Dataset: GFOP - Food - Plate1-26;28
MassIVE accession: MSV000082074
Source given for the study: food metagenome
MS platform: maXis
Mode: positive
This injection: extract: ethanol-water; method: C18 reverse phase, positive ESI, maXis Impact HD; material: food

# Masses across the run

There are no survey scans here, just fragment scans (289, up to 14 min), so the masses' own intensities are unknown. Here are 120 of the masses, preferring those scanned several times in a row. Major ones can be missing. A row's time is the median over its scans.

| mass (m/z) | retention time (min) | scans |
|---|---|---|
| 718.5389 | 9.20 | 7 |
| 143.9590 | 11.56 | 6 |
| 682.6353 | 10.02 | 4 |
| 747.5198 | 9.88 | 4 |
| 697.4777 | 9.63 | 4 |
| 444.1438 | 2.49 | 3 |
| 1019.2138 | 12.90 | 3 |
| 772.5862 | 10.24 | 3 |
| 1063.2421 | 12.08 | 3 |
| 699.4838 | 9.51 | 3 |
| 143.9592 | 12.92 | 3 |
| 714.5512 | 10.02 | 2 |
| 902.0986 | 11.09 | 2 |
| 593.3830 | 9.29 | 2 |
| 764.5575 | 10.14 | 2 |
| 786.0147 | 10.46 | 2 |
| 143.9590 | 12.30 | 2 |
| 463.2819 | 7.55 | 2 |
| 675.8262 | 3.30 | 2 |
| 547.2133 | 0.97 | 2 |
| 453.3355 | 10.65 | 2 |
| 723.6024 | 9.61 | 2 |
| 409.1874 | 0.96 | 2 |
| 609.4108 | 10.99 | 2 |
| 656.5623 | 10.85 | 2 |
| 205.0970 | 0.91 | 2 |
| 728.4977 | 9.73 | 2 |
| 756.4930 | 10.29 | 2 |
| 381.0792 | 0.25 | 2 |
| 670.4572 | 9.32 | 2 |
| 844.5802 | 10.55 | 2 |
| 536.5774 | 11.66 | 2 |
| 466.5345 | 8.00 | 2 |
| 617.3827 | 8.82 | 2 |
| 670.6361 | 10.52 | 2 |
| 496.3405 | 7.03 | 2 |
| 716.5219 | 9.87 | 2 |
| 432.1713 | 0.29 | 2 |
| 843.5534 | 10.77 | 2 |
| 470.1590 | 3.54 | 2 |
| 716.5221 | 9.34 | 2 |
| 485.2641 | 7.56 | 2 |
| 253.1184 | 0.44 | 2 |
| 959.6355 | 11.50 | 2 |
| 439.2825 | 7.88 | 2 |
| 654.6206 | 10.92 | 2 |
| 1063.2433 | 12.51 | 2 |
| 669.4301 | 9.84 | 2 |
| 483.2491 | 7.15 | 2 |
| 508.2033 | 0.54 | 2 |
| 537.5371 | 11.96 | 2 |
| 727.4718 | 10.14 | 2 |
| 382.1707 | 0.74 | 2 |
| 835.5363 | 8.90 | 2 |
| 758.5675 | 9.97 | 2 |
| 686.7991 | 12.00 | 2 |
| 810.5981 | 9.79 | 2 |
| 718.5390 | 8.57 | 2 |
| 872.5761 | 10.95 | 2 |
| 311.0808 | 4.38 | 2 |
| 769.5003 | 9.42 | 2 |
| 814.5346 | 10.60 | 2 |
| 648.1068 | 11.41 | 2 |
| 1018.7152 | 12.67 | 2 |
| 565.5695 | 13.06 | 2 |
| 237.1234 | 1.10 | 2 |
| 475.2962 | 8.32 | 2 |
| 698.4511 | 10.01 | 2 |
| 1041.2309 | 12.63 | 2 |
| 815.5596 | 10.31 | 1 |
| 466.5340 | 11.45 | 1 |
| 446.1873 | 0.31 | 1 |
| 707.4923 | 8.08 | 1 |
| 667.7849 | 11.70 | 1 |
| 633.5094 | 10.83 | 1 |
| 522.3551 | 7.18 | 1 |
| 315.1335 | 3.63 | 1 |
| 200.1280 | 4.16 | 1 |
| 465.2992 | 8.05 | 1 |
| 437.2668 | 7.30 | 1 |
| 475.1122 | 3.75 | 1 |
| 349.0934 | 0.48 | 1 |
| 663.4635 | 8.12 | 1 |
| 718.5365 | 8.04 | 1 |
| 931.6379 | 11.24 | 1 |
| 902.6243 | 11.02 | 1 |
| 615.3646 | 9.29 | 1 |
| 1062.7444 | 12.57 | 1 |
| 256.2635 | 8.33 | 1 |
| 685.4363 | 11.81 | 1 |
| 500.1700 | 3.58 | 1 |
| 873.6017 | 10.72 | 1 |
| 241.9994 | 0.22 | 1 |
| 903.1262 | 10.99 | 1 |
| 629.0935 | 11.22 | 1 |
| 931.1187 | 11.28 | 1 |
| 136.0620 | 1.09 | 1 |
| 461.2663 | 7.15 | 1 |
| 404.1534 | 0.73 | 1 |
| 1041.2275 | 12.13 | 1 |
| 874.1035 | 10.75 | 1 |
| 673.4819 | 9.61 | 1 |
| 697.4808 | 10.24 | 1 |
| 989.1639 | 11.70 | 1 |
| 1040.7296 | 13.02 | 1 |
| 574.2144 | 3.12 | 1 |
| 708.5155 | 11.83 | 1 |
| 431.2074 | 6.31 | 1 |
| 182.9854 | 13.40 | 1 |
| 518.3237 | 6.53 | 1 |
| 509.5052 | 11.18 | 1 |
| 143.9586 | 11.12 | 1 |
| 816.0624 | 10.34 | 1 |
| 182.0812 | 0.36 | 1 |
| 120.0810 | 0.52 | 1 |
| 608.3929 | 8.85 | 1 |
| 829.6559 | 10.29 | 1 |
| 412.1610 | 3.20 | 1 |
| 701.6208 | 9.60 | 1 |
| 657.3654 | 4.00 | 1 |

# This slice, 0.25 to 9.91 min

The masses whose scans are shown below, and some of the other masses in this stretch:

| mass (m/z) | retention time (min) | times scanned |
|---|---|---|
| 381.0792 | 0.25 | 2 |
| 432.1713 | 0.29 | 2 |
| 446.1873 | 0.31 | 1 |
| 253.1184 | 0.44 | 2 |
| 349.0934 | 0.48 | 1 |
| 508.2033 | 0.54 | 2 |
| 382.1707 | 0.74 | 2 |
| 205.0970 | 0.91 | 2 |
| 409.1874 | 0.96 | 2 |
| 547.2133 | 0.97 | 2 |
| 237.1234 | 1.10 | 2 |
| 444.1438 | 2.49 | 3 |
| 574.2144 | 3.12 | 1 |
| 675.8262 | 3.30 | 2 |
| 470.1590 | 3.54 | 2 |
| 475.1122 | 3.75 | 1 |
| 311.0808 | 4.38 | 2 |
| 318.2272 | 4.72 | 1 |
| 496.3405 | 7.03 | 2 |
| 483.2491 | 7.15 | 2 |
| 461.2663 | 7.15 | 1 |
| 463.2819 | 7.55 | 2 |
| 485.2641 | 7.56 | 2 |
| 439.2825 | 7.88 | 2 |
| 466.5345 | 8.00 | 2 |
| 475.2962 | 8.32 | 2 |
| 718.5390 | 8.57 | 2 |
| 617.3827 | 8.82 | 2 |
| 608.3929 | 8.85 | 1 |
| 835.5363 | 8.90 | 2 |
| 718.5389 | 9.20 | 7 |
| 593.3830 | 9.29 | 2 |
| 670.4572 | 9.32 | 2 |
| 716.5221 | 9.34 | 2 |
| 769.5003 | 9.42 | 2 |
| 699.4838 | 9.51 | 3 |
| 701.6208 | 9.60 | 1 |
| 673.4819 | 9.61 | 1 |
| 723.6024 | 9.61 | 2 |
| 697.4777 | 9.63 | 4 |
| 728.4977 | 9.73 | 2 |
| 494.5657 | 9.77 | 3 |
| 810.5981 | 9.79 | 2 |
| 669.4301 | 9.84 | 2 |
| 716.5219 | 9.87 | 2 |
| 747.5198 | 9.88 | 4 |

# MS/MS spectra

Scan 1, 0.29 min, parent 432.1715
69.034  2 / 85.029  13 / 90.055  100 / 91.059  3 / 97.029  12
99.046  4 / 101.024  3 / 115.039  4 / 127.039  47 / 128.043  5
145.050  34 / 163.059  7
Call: Tentative composition C15H30NO13+. Estimated probability 0.58.
Peak formulas, by exact mass:
85.029 = C4H5O2+
97.029 = C5H5O2+
115.039 = C5H7O3+
127.039 = C6H7O3+
145.050 = C6H9O4+

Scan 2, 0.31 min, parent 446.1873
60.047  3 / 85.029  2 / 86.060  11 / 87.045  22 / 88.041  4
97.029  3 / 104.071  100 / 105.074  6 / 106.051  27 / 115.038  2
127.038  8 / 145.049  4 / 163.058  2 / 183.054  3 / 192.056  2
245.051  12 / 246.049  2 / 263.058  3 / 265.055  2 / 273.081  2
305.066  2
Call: Low-mass fragments fit 106.051 C3H8NO3+, 104.071 C4H10NO2+, 86.060 C4H8NO+.

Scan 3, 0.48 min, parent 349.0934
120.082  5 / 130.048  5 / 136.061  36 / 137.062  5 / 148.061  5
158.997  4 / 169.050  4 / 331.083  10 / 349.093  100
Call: Precursor loses H2O to 331.083. Low-mass fragments fit 120.082 C8H10N+.

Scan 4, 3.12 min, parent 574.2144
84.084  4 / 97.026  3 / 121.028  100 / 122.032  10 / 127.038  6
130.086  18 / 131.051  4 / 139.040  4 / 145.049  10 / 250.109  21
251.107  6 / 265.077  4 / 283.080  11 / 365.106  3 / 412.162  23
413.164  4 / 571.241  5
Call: Ion C25H36NO14+, likely [M+H]+ of C25H35NO14; structure open. Estimated probability 0.77.
Peak formulas, by exact mass:
121.028 = C7H5O2+
127.038 = C6H7O3+
130.086 = C6H12NO2+
250.109 = C13H16NO4+
251.107 = C17H15O2+
412.162 = C19H26NO9+

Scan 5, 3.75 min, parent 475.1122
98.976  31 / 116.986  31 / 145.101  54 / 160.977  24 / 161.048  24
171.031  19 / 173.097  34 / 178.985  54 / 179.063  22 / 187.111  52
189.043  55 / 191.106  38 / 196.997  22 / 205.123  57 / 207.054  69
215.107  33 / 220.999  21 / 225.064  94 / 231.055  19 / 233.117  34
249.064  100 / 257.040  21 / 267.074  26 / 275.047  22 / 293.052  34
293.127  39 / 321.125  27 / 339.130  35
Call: Low-mass fragments fit 145.101 C11H13+.

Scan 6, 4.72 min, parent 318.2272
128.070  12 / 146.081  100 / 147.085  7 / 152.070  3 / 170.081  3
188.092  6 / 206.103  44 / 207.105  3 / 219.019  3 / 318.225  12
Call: Tentative composition C16H32NO5+. Estimated probability 0.73.
Peak formulas, by exact mass:
146.081 = C6H12NO3+
188.092 = C8H14NO4+
206.103 = C8H16NO5+

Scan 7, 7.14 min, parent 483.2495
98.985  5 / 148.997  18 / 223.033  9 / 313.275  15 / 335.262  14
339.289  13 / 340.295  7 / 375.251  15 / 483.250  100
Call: Ion C23H41NaO7P+, likely [M+Na]+ of C23H41O7P; structure open.

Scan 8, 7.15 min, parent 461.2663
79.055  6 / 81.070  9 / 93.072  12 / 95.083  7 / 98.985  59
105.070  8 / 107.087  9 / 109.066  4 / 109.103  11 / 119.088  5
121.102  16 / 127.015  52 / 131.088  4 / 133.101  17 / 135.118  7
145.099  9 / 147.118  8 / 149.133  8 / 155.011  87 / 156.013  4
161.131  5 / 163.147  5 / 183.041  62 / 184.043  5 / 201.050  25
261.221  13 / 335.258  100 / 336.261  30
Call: Appears at about the same time as scan 7, and together they fit one molecule, C23H41O7P, as [M+Na]+ there and [M+H]+ here. Tentatively CCC=CCC=CCC=CCCCCCCCC(=O)OCC(O)COP(=O)(O)OCC or a related isomer (C23H41O7P, [M+H]+). Estimated probability 0.52.
Peak formulas, by exact mass:
79.055 = C6H7+
81.070 = C6H9+
98.985 = H4O4P+
105.070 = C8H9+
107.087 = C8H11+
109.103 = C8H13+
121.102 = C9H13+
127.015 = C2H8O4P+
133.101 = C10H13+
135.118 = C10H15+
147.118 = C11H15+
149.133 = C11H17+
155.011 = C3H8O5P+
183.041 = C5H12O5P+
261.221 = C18H29O+
335.258 = C21H35O3+
Possible structures for C23H41O7P [M+H]+ (probability):
43% CCC=CCC=CCC=CCCCCCCCC(=O)OCC(O)COP(=O)(O)OCC
4% CCC=CCC=CCC=CCCCCCCCC(=O)OC(CO)COP(=O)(O)OCC (in silico)
53% something else

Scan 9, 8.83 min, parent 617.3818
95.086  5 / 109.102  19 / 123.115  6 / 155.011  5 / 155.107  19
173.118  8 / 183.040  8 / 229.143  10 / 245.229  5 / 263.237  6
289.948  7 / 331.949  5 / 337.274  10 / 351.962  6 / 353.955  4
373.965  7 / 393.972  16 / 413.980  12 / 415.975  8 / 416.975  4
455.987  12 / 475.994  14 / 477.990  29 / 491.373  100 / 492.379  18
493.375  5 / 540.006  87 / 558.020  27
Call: Low-mass fragments fit 173.118 C9H17O3+, 155.107 C9H15O2+, 109.102 C8H13+.

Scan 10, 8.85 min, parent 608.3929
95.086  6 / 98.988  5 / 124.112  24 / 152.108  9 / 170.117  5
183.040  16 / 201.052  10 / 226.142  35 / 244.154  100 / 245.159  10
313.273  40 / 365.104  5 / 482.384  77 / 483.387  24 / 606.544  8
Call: Low-mass fragments fit 152.108 C9H14NO+, 124.112 C8H14N+, 95.086 C7H11+.

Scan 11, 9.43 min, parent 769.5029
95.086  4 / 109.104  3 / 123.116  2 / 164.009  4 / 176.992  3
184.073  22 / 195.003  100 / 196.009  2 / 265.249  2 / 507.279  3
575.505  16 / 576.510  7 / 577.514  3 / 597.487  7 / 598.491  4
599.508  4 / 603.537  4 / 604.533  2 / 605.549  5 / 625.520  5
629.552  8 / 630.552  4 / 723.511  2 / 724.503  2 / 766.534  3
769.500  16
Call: Ion C40H75NaO10P+, likely [M+Na]+ of C40H75O10P; structure open. Estimated probability 0.84. Likely class: Glycerophospholipids.
Peak formulas, by exact mass:
195.003 = C3H9NaO6P+
599.508 = C39H67O4+
629.552 = C39H74NaO4+
769.500 = C40H75NaO10P+ (precursor)

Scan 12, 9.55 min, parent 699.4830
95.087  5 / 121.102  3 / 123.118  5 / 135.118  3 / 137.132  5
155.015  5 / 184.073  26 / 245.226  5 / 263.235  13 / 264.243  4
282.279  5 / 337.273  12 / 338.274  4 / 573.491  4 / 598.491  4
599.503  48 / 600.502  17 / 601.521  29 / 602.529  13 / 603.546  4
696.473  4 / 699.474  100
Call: Low-mass fragments fit 135.118 C10H15+, 123.118 C9H15+, 121.102 C9H13+.

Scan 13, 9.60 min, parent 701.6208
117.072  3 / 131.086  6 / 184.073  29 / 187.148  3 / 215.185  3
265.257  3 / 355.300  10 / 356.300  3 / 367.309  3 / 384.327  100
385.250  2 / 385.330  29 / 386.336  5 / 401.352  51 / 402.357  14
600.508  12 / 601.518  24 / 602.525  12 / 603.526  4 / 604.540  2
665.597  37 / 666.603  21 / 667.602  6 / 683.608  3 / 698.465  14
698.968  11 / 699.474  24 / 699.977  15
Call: Tentative composition C44H81N2O4+. Estimated probability 0.67.
Peak formulas, by exact mass:
131.086 = C10H11+
355.300 = C25H39O+
384.327 = C26H42NO+
401.352 = C26H45N2O+
601.518 = C39H69O4+
665.597 = C44H77N2O2+ (2 H2O lost)
Possible structures for C44H80N2O4 [M+H]+ (probability):
28% CCCCCCC(O)CCCCCCCCCCC(=O)NCc1cccc(CNC(=O)CCCCCCCCCCC(O)CCCCCC)c1
17% CCCCCCC(O)CCCCCCCCCCC(=O)NCc1ccc(CNC(=O)CCCCCCCCCCC(O)CCCCCC)cc1
3% CCCCCCCC(O)CCCCCCCCCC(=O)NCc1cccc(CNC(=O)CCCCCCCCCC(O)CCCCCCC)c1
52% something else

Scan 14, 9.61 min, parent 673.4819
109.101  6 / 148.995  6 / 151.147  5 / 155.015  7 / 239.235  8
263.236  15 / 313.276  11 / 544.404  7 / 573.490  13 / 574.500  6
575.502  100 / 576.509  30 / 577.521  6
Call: Tentative composition C37H70O8P+. A better scan would help confirm this.

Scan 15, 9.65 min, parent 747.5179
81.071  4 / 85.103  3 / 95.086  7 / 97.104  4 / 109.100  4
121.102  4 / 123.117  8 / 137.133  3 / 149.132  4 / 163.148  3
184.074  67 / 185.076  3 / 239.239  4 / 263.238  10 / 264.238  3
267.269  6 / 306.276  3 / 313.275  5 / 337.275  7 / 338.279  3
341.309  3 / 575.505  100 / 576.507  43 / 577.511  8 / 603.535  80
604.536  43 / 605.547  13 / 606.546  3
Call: Ranked ion formulas (unconfirmed): C40H76O10P+, score 0.70. The first would be C40H75O10P as [M+H]+. If C40H76O10P+: assigned ions: 603.535 C39H71O4+, 575.505 C37H67O4+, 337.275 C21H37O3+, 313.275 C19H37O3+, 267.269 C18H35O+, 263.238 C18H31O+, 239.239 C16H31O+, 149.132 C11H17+, 123.117 C9H15+, 95.086 C7H11+, 81.071 C6H9+.

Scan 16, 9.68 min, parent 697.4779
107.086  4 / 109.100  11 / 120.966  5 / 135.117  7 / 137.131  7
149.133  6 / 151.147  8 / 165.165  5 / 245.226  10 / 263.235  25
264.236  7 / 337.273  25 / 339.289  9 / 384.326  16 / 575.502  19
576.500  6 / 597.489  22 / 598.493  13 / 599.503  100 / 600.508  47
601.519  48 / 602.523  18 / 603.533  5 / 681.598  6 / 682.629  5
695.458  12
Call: Ion C39H70O8P+, likely [M+H]+ of C39H69O8P; structure open. A better scan would help confirm this. Estimated probability 0.85.
Peak formulas, by exact mass:
107.086 = C8H11+
135.117 = C10H15+
149.133 = C11H17+
165.165 = C12H21+
337.273 = C21H37O3+
339.289 = C21H39O3+
597.489 = C39H65O4+
599.503 = C39H67O4+ (H3PO4 lost)
601.519 = C39H69O4+ (HO4P lost)

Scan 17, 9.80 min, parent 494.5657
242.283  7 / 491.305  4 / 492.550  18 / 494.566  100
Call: Ion formula C34H72N+; adduct and structure open. A better scan would help confirm this.

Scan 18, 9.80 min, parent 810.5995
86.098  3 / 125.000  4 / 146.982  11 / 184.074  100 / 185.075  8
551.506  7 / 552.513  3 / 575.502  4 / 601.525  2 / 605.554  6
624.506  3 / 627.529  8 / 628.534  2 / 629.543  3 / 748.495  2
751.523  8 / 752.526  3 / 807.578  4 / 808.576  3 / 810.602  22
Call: Ion C46H85NO8P+, likely [M+H]+ of C46H84NO8P; structure open. Estimated probability 0.90.
Peak formulas, by exact mass:
184.074 = C5H15NO4P+
551.506 = C35H67O4+
575.502 = C37H67O4+
605.554 = C39H73O4+
810.602 = C46H85NO8P+ (precursor)

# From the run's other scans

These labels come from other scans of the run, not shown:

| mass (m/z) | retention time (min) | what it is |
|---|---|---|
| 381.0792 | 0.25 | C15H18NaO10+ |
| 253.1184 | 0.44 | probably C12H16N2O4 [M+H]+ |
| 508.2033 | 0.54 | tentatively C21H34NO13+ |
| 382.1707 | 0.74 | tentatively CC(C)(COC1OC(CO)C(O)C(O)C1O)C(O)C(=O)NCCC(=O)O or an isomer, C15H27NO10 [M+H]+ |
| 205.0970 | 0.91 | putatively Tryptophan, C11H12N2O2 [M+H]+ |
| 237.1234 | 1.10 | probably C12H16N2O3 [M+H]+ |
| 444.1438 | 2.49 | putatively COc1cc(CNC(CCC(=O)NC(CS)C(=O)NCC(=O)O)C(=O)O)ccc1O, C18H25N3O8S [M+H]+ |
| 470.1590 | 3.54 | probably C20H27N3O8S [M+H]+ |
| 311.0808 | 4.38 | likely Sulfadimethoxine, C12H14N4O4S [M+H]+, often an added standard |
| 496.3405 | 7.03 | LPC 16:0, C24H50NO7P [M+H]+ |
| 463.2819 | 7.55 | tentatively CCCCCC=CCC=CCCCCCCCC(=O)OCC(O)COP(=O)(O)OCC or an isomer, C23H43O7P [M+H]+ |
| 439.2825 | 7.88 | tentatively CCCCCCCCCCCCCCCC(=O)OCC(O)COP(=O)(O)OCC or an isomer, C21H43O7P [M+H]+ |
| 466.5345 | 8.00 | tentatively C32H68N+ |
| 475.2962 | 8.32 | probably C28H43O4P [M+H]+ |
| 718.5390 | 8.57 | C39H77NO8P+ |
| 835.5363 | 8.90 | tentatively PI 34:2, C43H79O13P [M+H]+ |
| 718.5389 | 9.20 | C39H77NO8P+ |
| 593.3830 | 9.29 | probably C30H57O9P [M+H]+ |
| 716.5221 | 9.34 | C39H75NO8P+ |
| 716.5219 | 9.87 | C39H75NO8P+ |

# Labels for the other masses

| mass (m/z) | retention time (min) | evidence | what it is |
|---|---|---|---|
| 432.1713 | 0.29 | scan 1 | tentatively C15H30NO13+ |
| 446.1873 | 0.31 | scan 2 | unassigned |
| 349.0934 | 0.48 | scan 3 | unassigned |
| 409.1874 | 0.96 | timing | probably [2M+H]+ of the molecule that gives 205.0970 (putatively Tryptophan) |
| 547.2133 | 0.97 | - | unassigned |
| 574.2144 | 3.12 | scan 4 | probably C25H35NO14 [M+H]+ |
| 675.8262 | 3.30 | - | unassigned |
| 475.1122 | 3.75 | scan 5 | unassigned |
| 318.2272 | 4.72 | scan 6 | tentatively C16H32NO5+ |
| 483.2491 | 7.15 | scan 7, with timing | probably [M+Na]+ of the molecule that gives 461.2663 (tentatively CCC=CCC=CCC=CCCCCCCCC(=O)OCC(O)COP(=O)(O)OCC or an isomer) |
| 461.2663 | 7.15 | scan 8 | tentatively CCC=CCC=CCC=CCCCCCCCC(=O)OCC(O)COP(=O)(O)OCC or an isomer, C23H41O7P [M+H]+ |
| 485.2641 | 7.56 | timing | probably [M+Na]+ of the molecule that gives 463.2819 (tentatively CCCCCC=CCC=CCCCCCCCC(=O)OCC(O)COP(=O)(O)OCC or an isomer) |
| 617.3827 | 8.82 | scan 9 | unassigned |
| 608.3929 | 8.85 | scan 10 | unassigned |
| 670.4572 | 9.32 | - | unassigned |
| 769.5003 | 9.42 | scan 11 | probably C40H75O10P [M+Na]+ |
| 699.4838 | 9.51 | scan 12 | unassigned |
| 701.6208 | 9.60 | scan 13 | tentatively C44H81N2O4+ |
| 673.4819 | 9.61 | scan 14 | tentatively C37H70O8P+ |
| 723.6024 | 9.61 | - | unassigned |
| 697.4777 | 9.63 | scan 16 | probably C39H69O8P [M+H]+ |
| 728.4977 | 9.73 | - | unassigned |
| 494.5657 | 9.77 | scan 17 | probably C34H72N+ |
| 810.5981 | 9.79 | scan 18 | probably C46H84NO8P [M+H]+ |
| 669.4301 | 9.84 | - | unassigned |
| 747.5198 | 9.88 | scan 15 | unassigned |

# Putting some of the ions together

- At 0.91 min, 2 masses probably come from one molecule, putatively Tryptophan (C11H12N2O2): 205.0970 [M+H]+ and 409.1874 [2M+H]+.
- At 7.15 min, 2 masses probably come from one molecule, tentatively CCC=CCC=CCC=CCCCCCCCC(=O)OCC(O)COP(=O)(O)OCC or an isomer (C23H41O7P): 461.2663 [M+H]+ and 483.2491 [M+Na]+.
- At 7.55 min, 2 masses probably come from one molecule, tentatively CCCCCC=CCC=CCCCCCCCC(=O)OCC(O)COP(=O)(O)OCC or an isomer (C23H43O7P): 463.2819 [M+H]+ and 485.2641 [M+Na]+.